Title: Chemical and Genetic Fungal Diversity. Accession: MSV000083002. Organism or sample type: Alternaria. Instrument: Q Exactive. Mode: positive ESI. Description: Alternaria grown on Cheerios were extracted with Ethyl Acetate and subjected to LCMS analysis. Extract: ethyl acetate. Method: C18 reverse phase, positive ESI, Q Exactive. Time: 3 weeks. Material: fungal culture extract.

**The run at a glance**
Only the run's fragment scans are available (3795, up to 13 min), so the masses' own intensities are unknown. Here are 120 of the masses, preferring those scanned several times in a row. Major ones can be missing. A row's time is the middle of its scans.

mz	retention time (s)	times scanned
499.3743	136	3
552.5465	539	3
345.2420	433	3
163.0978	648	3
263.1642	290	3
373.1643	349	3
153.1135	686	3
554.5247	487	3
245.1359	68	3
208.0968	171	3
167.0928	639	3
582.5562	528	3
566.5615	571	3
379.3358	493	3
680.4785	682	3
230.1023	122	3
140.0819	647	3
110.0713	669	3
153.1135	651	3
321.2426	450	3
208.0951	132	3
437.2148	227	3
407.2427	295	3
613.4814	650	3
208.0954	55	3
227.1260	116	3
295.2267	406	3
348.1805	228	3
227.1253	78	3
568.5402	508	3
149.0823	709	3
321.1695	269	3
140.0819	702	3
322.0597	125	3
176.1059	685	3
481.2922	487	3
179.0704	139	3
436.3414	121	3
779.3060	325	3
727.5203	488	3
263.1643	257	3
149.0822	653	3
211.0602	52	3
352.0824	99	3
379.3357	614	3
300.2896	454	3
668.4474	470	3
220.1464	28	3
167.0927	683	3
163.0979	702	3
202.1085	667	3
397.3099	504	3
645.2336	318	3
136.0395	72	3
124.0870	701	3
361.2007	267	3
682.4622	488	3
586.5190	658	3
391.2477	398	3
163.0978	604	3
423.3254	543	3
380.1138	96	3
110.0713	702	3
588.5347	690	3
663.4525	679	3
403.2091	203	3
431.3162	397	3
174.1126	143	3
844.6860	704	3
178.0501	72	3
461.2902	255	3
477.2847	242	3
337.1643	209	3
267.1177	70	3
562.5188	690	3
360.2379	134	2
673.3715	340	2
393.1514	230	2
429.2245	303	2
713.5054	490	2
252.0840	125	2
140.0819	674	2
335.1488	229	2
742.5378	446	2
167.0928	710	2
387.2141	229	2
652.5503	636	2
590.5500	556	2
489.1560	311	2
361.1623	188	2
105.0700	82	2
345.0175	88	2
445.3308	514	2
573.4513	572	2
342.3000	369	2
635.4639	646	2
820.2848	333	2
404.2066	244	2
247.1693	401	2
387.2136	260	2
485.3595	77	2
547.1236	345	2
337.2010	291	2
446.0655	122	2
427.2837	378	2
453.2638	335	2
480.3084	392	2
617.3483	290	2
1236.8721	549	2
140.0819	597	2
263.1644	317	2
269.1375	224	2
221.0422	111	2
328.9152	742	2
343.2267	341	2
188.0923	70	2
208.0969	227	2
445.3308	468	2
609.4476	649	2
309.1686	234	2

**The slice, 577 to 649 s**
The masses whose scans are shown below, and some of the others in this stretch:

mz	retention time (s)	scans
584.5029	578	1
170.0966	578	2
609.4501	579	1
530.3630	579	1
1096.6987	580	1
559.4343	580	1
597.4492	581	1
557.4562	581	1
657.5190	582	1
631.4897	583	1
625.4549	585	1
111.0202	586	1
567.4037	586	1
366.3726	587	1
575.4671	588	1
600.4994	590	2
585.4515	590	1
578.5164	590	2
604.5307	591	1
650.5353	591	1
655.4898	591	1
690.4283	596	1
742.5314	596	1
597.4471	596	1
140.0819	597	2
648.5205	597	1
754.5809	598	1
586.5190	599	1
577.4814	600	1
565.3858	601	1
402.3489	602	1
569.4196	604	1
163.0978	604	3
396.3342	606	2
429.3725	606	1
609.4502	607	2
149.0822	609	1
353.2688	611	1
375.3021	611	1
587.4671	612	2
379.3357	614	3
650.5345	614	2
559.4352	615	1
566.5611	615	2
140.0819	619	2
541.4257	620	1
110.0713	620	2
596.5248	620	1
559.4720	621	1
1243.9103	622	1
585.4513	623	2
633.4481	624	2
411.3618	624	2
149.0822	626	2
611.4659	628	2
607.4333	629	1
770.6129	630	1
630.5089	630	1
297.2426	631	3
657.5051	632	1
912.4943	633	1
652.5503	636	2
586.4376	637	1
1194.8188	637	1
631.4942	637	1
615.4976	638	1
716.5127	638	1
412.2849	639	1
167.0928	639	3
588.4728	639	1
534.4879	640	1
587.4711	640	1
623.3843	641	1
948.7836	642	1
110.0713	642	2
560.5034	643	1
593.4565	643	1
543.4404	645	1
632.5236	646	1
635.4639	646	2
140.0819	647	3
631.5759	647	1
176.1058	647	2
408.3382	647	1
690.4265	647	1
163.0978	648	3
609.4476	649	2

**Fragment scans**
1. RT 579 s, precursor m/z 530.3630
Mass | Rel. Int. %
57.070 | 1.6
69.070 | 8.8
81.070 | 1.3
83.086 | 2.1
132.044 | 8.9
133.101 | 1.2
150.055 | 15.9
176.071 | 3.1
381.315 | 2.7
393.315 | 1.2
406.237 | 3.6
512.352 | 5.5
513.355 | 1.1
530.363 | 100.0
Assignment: Formula only (level 4): ion C35H48NO3+; adduct uncertain.
Peak assignments: 57.070 C4H9+; 69.070 C5H9+; 81.070 C6H9+; 83.086 C6H11+; 132.044 C8H6NO+; 133.101 C10H13+; 150.055 C8H8NO2+; 176.071 C10H10NO2+; 381.315 C27H41O+; 393.315 C28H41O+; 406.237 C26H32NO3+; 512.352 C35H46NO2+; 530.363 C35H48NO3+ (precursor)

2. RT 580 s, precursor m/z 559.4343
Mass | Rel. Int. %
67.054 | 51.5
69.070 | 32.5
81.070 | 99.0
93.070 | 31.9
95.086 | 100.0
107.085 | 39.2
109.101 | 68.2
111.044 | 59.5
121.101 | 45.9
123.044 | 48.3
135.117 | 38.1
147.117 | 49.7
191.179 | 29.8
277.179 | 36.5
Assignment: The ion is C35H59O5+.
Peak assignments: 67.054 C5H7+; 69.070 C5H9+; 81.070 C6H9+; 93.070 C7H9+; 95.086 C7H11+; 107.085 C8H11+; 109.101 C8H13+; 111.044 C6H7O2+; 123.044 C7H7O2+; 135.117 C10H15+; 147.117 C11H15+; 191.179 C14H23+; 277.179 C17H25O3+

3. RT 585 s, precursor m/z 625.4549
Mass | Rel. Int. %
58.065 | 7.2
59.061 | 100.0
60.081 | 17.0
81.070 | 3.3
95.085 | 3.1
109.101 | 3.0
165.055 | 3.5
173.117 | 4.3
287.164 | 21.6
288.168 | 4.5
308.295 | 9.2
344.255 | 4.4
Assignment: Low-mass fragments fit 60.081 C3H10N+, 59.061 C2H7N2+, 58.065 C3H8N+. No confident formula. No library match.

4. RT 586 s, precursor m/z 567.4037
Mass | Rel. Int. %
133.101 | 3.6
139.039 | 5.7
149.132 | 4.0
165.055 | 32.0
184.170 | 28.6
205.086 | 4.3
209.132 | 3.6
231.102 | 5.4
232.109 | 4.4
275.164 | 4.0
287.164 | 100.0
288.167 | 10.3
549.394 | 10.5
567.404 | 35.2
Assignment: Ion C36H55O5+, likely [M+H]+ of C36H54O5; structure open.
Peak assignments: 139.039 C7H7O3+; 165.055 C9H9O3+; 205.086 C12H13O3+; 231.102 C14H15O3+; 287.164 C18H23O3+; 549.394 C36H53O4+; 567.404 C36H55O5+ (precursor)

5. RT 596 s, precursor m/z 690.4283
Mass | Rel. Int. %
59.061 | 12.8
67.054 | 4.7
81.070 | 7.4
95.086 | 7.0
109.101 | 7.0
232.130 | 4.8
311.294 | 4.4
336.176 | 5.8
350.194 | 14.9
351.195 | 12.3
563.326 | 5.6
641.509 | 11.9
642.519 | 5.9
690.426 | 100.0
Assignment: Ion C35H61N3NaO9+, likely [M+Na]+ of C35H61N3O9; structure open. Class: Peptidomimetics. A better scan would help confirm this.
Peak assignments: 59.061 C2H7N2+; 67.054 C5H7+; 81.070 C6H9+; 95.086 C7H11+; 109.101 C8H13+; 232.130 C12H19NNaO2+; 311.294 C20H39O2+; 336.176 C13H26N3O7+; 350.194 C17H29NNaO5+; 351.195 C23H27O3+; 690.426 C35H61N3NaO9+ (precursor)
Chance of each structure for C35H61N3O9 [M+Na]+: CCC(C)C1C(=O)OC(C(C)C)C(=O)N(C)C(CC(C)C)C(=O)OC(C(C)C)C(=O)N(C)C(C(C)C)C(=O)OC(C(C)C)C(=O)N1C, p=0.13; Enniatin A1, CCC(C)C1C(=O)OC(C(C)C)C(=O)N(C)C(C(C)CC)C(=O)OC(C(C)C)C(=O)N(C)C(C(C)C)C(=O)OC(C(C)C)C(=O)N1C, p=0.11; CCC(C)C1OC(=O)C(C(C)C)N(C)C(=O)C(C(C)C)OC(=O)C(CC(C)C)N(C)C(=O)C(C(C)C)OC(=O)C(C(C)C)N(C)C1=O, p=0.07; Enniatin E, CCC(C)C1C(=O)OC(C(C)C)C(=O)N(C)C(C(C)C)C(=O)OC(C(C)C)C(=O)N(C)C(CC(C)C)C(=O)OC(C(C)C)C(=O)N1C, p=0.04; none of these, p=0.65

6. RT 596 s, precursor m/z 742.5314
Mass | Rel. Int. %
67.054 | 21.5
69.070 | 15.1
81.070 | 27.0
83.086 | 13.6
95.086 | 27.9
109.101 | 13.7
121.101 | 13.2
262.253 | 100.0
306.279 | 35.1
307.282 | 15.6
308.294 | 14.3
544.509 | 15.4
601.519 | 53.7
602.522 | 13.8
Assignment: Low-mass fragments fit 109.101 C8H13+, 95.086 C7H11+, 83.086 C6H11+, 81.070 C6H9+, 69.070 C5H9+, 67.054 C5H7+. No confident formula. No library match.

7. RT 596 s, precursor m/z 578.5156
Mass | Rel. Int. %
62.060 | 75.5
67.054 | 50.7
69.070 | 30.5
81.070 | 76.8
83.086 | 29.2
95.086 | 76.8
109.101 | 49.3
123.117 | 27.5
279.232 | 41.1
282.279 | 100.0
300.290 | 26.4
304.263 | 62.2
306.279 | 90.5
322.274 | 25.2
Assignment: Tentatively the lipid Cer 36:3;O3 (C36H67NO4, [M+H]+). A better scan would help confirm this.
Peak assignments: 62.060 C2H8NO+; 67.054 C5H7+; 69.070 C5H9+; 81.070 C6H9+; 83.086 C6H11+; 95.086 C7H11+; 109.101 C8H13+; 123.117 C9H15+; 279.232 C18H31O2+; 282.279 C18H36NO+; 300.290 C18H38NO2+; 304.263 C20H34NO+; 306.279 C20H36NO+; 322.274 C20H36NO2+

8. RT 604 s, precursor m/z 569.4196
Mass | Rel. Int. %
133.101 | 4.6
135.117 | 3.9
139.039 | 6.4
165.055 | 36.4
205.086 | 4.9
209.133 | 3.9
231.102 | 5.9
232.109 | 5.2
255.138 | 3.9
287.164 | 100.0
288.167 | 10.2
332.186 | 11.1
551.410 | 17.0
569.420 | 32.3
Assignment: The ion is C36H57O5+.
Peak assignments: 133.101 C10H13+; 139.039 C7H7O3+; 165.055 C9H9O3+; 205.086 C12H13O3+; 231.102 C14H15O3+; 287.164 C18H23O3+; 551.410 C36H55O4+; 569.420 C36H57O5+ (precursor)

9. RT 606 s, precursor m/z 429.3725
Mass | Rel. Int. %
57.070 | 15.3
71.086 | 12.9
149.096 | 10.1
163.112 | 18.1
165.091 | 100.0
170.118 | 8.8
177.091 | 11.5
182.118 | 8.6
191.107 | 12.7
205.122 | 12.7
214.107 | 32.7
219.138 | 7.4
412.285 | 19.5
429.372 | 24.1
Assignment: The ion is C29H49O2+.
Peak assignments: 57.070 C4H9+; 71.086 C5H11+; 149.096 C10H13O+; 163.112 C11H15O+; 165.091 C10H13O2+; 177.091 C11H13O2+; 191.107 C12H15O2+; 205.122 C13H17O2+; 219.138 C14H19O2+; 429.372 C29H49O2+ (precursor)
Chance of each structure: Cc1c(C)c2c(c(C)c1O)C=CC(C)(CCCC(C)CCCC(C)CCCC(C)C)O2 as [M+H]+, p=0.12; Tocopherylquinone, CC1=C(C)C(=O)C(CCC(C)(O)CCCC(C)CCCC(C)CCCC(C)C)=C(C)C1=O as [M+H-H2O]+, p=0.09; Cc1c(C)c2c(c(C)c1O)CCC(C)(CCCC(C)CCCC(C)CCCC(C)(C)O)O2 as [M+H-H2O]+, p=0.04; 13-hydroxy-alpha-tocopherol, Cc1c(C)c2c(c(C)c1O)CCC(C)(CCCC(C)CCCC(C)CCCC(C)CO)O2 as [M+H-H2O]+, p=0.03; none of these, p=0.72

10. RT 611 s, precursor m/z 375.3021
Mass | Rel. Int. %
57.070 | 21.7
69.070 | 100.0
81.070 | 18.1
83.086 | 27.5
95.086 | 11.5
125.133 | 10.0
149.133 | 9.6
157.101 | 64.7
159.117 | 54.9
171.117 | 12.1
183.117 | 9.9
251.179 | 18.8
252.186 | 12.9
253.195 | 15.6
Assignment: Low-mass fragments fit 171.117 C13H15+, 159.117 C12H15+, 157.101 C12H13+, 149.133 C11H17+, 125.133 C9H17+, 95.086 C7H11+, 83.086 C6H11+, 81.070 C6H9+, 69.070 C5H9+, 57.070 C4H9+. No confident formula. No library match.

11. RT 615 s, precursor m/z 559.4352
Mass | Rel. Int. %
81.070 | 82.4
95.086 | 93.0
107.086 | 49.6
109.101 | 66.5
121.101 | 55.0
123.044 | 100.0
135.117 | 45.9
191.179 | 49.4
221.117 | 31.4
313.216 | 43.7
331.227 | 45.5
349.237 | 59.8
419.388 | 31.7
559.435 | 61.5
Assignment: The ion is C35H59O5+.
Peak assignments: 81.070 C6H9+; 95.086 C7H11+; 107.086 C8H11+; 109.101 C8H13+; 123.044 C7H7O2+; 135.117 C10H15+; 191.179 C14H23+; 221.117 C13H17O3+; 313.216 C21H29O2+; 331.227 C21H31O3+; 349.237 C21H33O4+; 419.388 C28H51O2+; 559.435 C35H59O5+ (precursor)

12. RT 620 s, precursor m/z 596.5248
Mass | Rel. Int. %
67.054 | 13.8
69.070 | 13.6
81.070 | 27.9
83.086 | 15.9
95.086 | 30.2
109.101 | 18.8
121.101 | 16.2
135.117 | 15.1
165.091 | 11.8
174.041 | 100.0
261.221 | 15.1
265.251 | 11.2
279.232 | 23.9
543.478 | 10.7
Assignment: The ion is C36H70NO5+.
Peak assignments: 67.054 C5H7+; 69.070 C5H9+; 81.070 C6H9+; 83.086 C6H11+; 95.086 C7H11+; 109.101 C8H13+; 135.117 C10H15+; 165.091 C10H13O2+; 174.041 C6H8NO5+; 261.221 C18H29O+; 279.232 C18H31O2+; 543.478 C36H63O3+

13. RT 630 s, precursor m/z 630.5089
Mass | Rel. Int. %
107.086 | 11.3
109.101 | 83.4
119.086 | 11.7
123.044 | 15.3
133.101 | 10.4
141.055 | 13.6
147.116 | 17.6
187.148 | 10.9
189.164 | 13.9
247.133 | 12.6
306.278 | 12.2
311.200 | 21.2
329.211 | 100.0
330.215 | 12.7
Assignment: Ion formula probably C39H68NO5+.
Peak assignments: 107.086 C8H11+; 109.101 C8H13+; 119.086 C9H11+; 123.044 C7H7O2+; 133.101 C10H13+; 141.055 C7H9O3+; 147.116 C11H15+; 187.148 C14H19+; 189.164 C14H21+; 247.133 C15H19O3+; 306.278 C20H36NO+; 311.200 C21H27O2+; 329.211 C21H29O3+

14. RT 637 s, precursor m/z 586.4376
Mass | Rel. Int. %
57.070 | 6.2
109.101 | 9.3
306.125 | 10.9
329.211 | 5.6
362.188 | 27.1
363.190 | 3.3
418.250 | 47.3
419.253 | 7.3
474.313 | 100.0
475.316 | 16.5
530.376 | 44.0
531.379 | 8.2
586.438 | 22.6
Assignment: Ion C36H61NO3P+, likely [M+H]+ of C36H60NO3P; structure open. Class: Benzene and substituted derivatives.
Peak assignments: 57.070 C4H9+; 109.101 C8H13+; 306.125 C16H21NO3P+; 362.188 C20H29NO3P+; 418.250 C24H37NO3P+; 474.313 C28H45NO3P+; 530.376 C32H53NO3P+; 586.438 C36H61NO3P+ (precursor)
Chance of each structure for C36H60NO3P [M+H]+: CCCCN(CCCC)P(=O)(Oc1ccc(C(C)(C)C)cc1C(C)(C)C)Oc1ccc(C(C)(C)C)cc1C(C)(C)C (in silico), p=0.11; CC(C)(C)c1cc(C(C)(C)C)c(OP(N)(=O)Oc2c(C(C)(C)C)cc(C(C)(C)C)cc2C(C)(C)C)c(C(C)(C)C)c1 (in silico), p=0.03; none of these, p=0.86

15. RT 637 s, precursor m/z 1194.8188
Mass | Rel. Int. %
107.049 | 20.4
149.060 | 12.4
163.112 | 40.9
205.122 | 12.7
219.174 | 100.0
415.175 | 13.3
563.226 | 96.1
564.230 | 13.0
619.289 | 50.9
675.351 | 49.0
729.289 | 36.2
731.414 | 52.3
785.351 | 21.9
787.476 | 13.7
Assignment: Likely Antioxidant 1010, CC(C)(C)c1cc(CCC(=O)OCC(COC(=O)CCc2cc(C(C)(C)C)c(O)c(C(C)(C)C)c2)(COC(=O)CCc2cc(C(C)(C)C)c(O)c(C(C)(C)C)c2)COC(=O)CCc2cc(C(C)(C)C)c(O)c(C(C)(C)C)c2)cc(C(C)(C)C)c1O (C73H108O12, [M+NH4]+).
Peak assignments: 107.049 C7H7O+ hydroxybenzyl; 149.060 C9H9O2+; 163.112 C11H15O+; 205.122 C13H17O2+; 219.174 C15H23O+ (*Cc1cc(C(C)(C)C)c(O)c(C(C)(C)C)c1); 415.175 C23H27O7+; 675.351 C40H51O9+; 729.289 C41H45O12+; 731.414 C44H59O9+; 785.351 C45H53O12+; 787.476 C48H67O9+
Chance of each structure for C73H108O12 [M+NH4]+: Antioxidant 1010, CC(C)(C)c1cc(CCC(=O)OCC(COC(=O)CCc2cc(C(C)(C)C)c(O)c(C(C)(C)C)c2)(COC(=O)CCc2cc(C(C)(C)C)c(O)c(C(C)(C)C)c2)COC(=O)CCc2cc(C(C)(C)C)c(O)c(C(C)(C)C)c2)cc(C(C)(C)C)c1O, p=0.84; none of these, p=0.16

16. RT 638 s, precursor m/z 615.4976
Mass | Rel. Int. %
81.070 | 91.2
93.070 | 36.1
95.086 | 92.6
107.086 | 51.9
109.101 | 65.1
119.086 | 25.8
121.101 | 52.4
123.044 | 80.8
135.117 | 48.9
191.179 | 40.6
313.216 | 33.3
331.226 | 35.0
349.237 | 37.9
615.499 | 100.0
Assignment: Ion C39H67O5+, likely [M+H]+ of C39H66O5; structure open. A better scan would help confirm this.
Peak assignments: 81.070 C6H9+; 93.070 C7H9+; 95.086 C7H11+; 107.086 C8H11+; 109.101 C8H13+; 119.086 C9H11+; 123.044 C7H7O2+; 135.117 C10H15+; 191.179 C14H23+; 313.216 C21H29O2+; 331.226 C21H31O3+; 349.237 C21H33O4+; 615.499 C39H67O5+ (precursor)

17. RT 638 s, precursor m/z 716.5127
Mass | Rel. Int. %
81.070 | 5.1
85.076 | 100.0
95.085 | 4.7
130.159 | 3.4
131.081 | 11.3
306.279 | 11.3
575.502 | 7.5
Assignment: Low-mass fragments fit 131.081 C5H11N2O2+, 85.076 C4H9N2+, 81.070 C6H9+. No confident formula. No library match.

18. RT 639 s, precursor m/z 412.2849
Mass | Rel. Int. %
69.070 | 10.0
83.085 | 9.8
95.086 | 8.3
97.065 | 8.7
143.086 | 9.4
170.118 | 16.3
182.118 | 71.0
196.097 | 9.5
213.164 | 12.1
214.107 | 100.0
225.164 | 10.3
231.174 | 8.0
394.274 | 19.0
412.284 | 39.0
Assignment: The ion is C26H38NO3+.
Peak assignments: 69.070 C5H9+; 83.085 C6H11+; 95.086 C7H11+; 97.065 C6H9O+; 143.086 C11H11+; 170.118 C9H16NO2+; 182.118 C10H16NO2+; 196.097 C10H14NO3+; 213.164 C16H21+; 225.164 C17H21+; 231.174 C16H23O+; 394.274 C26H36NO2+; 412.284 C26H38NO3+ (precursor)

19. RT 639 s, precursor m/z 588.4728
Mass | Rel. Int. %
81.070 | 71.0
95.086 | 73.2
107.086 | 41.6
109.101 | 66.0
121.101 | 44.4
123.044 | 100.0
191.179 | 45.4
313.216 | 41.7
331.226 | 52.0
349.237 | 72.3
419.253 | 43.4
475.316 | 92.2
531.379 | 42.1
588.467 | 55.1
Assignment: Low-mass fragments fit 123.044 C7H7O2+, 109.101 C8H13+, 107.086 C8H11+, 95.086 C7H11+, 81.070 C6H9+. No confident formula. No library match.

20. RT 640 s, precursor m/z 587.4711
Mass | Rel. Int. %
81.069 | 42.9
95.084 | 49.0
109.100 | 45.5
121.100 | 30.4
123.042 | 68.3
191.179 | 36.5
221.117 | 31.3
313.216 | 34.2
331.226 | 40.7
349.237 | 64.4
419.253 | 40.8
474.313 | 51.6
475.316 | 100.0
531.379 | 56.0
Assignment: No confident formula. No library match.

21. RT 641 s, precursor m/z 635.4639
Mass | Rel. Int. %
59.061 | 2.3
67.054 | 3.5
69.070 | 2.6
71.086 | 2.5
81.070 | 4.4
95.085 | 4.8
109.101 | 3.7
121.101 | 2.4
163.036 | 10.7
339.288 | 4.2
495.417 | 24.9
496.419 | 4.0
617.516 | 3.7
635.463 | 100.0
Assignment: Low-mass fragments fit 109.101 C8H13+, 95.085 C7H11+, 81.070 C6H9+, 71.086 C5H11+, 69.070 C5H9+, 67.054 C5H7+, 59.061 C2H7N2+. No confident formula. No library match.

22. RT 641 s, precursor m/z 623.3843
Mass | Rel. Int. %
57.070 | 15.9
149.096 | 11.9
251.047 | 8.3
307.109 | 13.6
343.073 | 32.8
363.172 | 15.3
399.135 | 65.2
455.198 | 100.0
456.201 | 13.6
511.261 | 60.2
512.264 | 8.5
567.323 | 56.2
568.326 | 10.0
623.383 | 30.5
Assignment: Losses from the precursor: C4H8 to 567.323. Low-mass fragments fit 149.096 C10H13O+, 57.070 C4H9+. No confident formula. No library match.

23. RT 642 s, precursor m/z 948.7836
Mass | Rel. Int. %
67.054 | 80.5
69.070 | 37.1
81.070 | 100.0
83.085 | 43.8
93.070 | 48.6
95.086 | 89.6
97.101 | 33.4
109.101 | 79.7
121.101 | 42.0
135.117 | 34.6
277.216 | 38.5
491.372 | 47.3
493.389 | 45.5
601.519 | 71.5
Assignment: Ion formula probably C57H106NO9+. This ion alone may not settle the call.
Peak assignments: 67.054 C5H7+; 69.070 C5H9+; 81.070 C6H9+; 83.085 C6H11+; 93.070 C7H9+; 95.086 C7H11+; 97.101 C7H13+; 109.101 C8H13+; 135.117 C10H15+; 277.216 C18H29O2+; 491.372 C30H51O5+; 493.389 C30H53O5+; 601.519 C39H69O4+

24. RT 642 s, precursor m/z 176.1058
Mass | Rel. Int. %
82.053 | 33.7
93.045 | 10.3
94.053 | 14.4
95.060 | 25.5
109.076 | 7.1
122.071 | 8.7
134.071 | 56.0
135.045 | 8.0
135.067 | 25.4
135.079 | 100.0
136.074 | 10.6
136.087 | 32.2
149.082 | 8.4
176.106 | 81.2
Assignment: Low-mass fragments fit 149.082 C7H9N4+, 136.087 C7H10N3+, 135.067 C6H7N4+, 134.071 C7H8N3+, 122.071 C6H8N3+, 109.076 C6H9N2+. No confident formula. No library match.

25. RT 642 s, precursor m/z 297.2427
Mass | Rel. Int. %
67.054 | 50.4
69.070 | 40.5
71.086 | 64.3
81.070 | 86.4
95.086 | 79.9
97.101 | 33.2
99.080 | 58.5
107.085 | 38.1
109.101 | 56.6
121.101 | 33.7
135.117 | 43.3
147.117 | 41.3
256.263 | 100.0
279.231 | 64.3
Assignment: The ion is C18H33O3+.
Peak assignments: 67.054 C5H7+; 69.070 C5H9+; 71.086 C5H11+; 81.070 C6H9+; 95.086 C7H11+; 97.101 C7H13+; 99.080 C6H11O+; 107.085 C8H11+; 109.101 C8H13+; 135.117 C10H15+; 147.117 C11H15+; 279.231 C18H31O2+

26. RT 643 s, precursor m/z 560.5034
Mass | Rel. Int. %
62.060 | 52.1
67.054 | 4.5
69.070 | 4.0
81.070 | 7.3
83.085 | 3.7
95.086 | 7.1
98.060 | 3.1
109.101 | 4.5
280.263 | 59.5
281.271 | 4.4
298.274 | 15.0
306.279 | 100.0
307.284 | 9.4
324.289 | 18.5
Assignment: Ion formula probably C36H66NO3+.
Peak assignments: 62.060 C2H8NO+; 67.054 C5H7+; 81.070 C6H9+; 95.086 C7H11+; 109.101 C8H13+; 280.263 C18H34NO+; 298.274 C18H36NO2+; 306.279 C20H36NO+; 324.289 C20H38NO2+

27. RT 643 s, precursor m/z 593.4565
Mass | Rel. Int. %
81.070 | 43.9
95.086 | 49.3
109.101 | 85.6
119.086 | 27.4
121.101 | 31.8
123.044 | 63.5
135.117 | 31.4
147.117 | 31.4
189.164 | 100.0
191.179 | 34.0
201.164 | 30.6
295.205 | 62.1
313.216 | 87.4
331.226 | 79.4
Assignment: Ion formula probably C39H61O4+.
Peak assignments: 81.070 C6H9+; 95.086 C7H11+; 109.101 C8H13+; 119.086 C9H11+; 123.044 C7H7O2+; 135.117 C10H15+; 147.117 C11H15+; 189.164 C14H21+; 191.179 C14H23+; 201.164 C15H21+; 295.205 C21H27O+; 313.216 C21H29O2+; 331.226 C21H31O3+

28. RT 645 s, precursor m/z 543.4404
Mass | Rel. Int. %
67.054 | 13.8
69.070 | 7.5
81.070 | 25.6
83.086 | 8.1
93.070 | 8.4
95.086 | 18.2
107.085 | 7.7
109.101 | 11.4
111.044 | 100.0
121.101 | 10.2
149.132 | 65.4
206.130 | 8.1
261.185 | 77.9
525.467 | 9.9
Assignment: Ion formula probably C35H59O4+.
Peak assignments: 67.054 C5H7+; 69.070 C5H9+; 81.070 C6H9+; 83.086 C6H11+; 93.070 C7H9+; 95.086 C7H11+; 107.085 C8H11+; 109.101 C8H13+; 111.044 C6H7O2+; 149.132 C11H17+; 261.185 C17H25O2+

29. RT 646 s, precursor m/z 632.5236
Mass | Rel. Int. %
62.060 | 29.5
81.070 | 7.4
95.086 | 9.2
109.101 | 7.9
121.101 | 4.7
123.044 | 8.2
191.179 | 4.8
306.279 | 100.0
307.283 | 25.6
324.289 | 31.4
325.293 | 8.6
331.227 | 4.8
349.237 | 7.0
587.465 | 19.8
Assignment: Losses from the precursor: C2H7N to 587.465. Low-mass fragments fit 123.044 C7H7O2+, 109.101 C8H13+, 95.086 C7H11+, 81.070 C6H9+, 62.060 C2H8NO+. Ranked ion formulas (unconfirmed): C39H70NO5+ 0.46. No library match.

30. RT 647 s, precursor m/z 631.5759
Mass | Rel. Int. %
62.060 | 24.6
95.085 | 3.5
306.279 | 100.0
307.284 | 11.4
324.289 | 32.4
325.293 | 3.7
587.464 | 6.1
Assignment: Low-mass fragments fit 62.060 C2H8NO+. Ranked ion formulas (unconfirmed): C40H75N2O3+ 0.13. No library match.

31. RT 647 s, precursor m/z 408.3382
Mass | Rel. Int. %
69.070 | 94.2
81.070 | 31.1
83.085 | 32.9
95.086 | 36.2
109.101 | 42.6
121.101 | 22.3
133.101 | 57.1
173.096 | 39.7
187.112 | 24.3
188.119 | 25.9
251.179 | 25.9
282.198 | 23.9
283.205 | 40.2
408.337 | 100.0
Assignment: Low-mass fragments fit 133.101 C10H13+, 109.101 C8H13+, 95.086 C7H11+, 83.085 C6H11+, 81.070 C6H9+, 69.070 C5H9+. No confident formula. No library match.

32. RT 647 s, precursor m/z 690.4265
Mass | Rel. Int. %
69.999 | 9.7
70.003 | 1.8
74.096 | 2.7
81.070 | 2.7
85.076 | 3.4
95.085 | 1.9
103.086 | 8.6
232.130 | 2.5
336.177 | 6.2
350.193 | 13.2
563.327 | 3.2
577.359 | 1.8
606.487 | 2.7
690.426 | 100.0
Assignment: Low-mass fragments fit 103.086 C4H11N2O+, 95.085 C7H11+, 85.076 C4H9N2+, 81.070 C6H9+, 74.096 C4H12N+. No confident formula. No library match.

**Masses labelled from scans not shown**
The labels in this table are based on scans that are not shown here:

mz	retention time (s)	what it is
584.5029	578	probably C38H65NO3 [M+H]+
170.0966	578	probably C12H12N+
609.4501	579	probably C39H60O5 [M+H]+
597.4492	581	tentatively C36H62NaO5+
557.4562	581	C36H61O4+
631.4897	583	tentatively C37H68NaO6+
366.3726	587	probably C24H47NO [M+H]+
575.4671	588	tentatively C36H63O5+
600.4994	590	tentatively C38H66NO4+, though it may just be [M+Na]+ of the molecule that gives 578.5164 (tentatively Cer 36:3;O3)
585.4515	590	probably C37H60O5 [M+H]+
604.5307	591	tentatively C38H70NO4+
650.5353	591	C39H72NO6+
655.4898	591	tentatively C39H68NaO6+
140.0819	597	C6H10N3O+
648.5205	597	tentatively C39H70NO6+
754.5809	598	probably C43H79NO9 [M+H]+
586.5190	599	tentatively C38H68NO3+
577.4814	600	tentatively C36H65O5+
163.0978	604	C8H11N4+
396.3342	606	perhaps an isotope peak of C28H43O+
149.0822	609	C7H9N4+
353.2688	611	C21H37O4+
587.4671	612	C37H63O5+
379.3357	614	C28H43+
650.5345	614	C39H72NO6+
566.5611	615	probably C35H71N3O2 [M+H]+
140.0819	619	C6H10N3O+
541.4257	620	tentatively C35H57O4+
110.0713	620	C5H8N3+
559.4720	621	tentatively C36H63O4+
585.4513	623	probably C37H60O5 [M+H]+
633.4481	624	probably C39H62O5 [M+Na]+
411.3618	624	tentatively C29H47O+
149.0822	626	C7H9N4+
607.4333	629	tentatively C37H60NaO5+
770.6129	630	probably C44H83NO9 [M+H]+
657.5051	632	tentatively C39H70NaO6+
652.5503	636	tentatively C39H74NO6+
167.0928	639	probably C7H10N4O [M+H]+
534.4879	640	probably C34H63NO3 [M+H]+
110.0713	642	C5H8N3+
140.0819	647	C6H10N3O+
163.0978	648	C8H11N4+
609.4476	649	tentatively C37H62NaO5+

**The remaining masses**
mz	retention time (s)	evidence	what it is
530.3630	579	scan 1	C35H48NO3+
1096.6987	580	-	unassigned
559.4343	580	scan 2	C35H59O5+
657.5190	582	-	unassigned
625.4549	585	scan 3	unassigned
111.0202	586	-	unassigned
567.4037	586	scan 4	probably C36H54O5 [M+H]+
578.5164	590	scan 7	tentatively Cer 36:3;O3, C36H67NO4 [M+H]+
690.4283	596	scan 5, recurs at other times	probably C35H61N3O9 [M+Na]+ (perhaps background, or a peak's tail)
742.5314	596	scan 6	unassigned
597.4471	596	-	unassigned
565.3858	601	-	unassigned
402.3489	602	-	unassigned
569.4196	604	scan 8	C36H57O5+
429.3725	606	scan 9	C29H49O2+
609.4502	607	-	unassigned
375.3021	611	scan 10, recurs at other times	unassigned (perhaps background, or a peak's tail)
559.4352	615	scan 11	C35H59O5+
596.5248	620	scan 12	C36H70NO5+
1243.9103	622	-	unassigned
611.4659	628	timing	probably [M+H]+ of the molecule that gives 633.4481 (C39H62O5)
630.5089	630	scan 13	tentatively C39H68NO5+
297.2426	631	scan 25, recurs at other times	C18H33O3+ (perhaps background, or a peak's tail)
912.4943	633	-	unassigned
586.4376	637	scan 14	probably C36H60NO3P [M+H]+
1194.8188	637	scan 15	likely Antioxidant 1010, C73H108O12 [M+NH4]+, usually a lab contaminant
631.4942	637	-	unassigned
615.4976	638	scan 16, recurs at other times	probably C39H66O5 [M+H]+ (perhaps background, or a peak's tail)
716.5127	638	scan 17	unassigned
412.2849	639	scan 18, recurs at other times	C26H38NO3+ (perhaps background, or a peak's tail)
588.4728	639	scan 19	unassigned
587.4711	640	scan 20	unassigned
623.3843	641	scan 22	unassigned
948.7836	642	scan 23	tentatively C57H106NO9+
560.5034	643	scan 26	tentatively C36H66NO3+
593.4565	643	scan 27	tentatively C39H61O4+
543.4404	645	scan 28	tentatively C35H59O4+
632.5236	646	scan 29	unassigned
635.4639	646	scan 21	unassigned
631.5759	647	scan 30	unassigned
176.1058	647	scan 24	unassigned
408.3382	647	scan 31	unassigned
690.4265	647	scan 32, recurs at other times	unassigned (perhaps background, or a peak's tail)

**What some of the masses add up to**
- At 624 s, 2 masses probably come from one molecule, C39H62O5: 633.4481 [M+Na]+ and 611.4659 [M+H]+.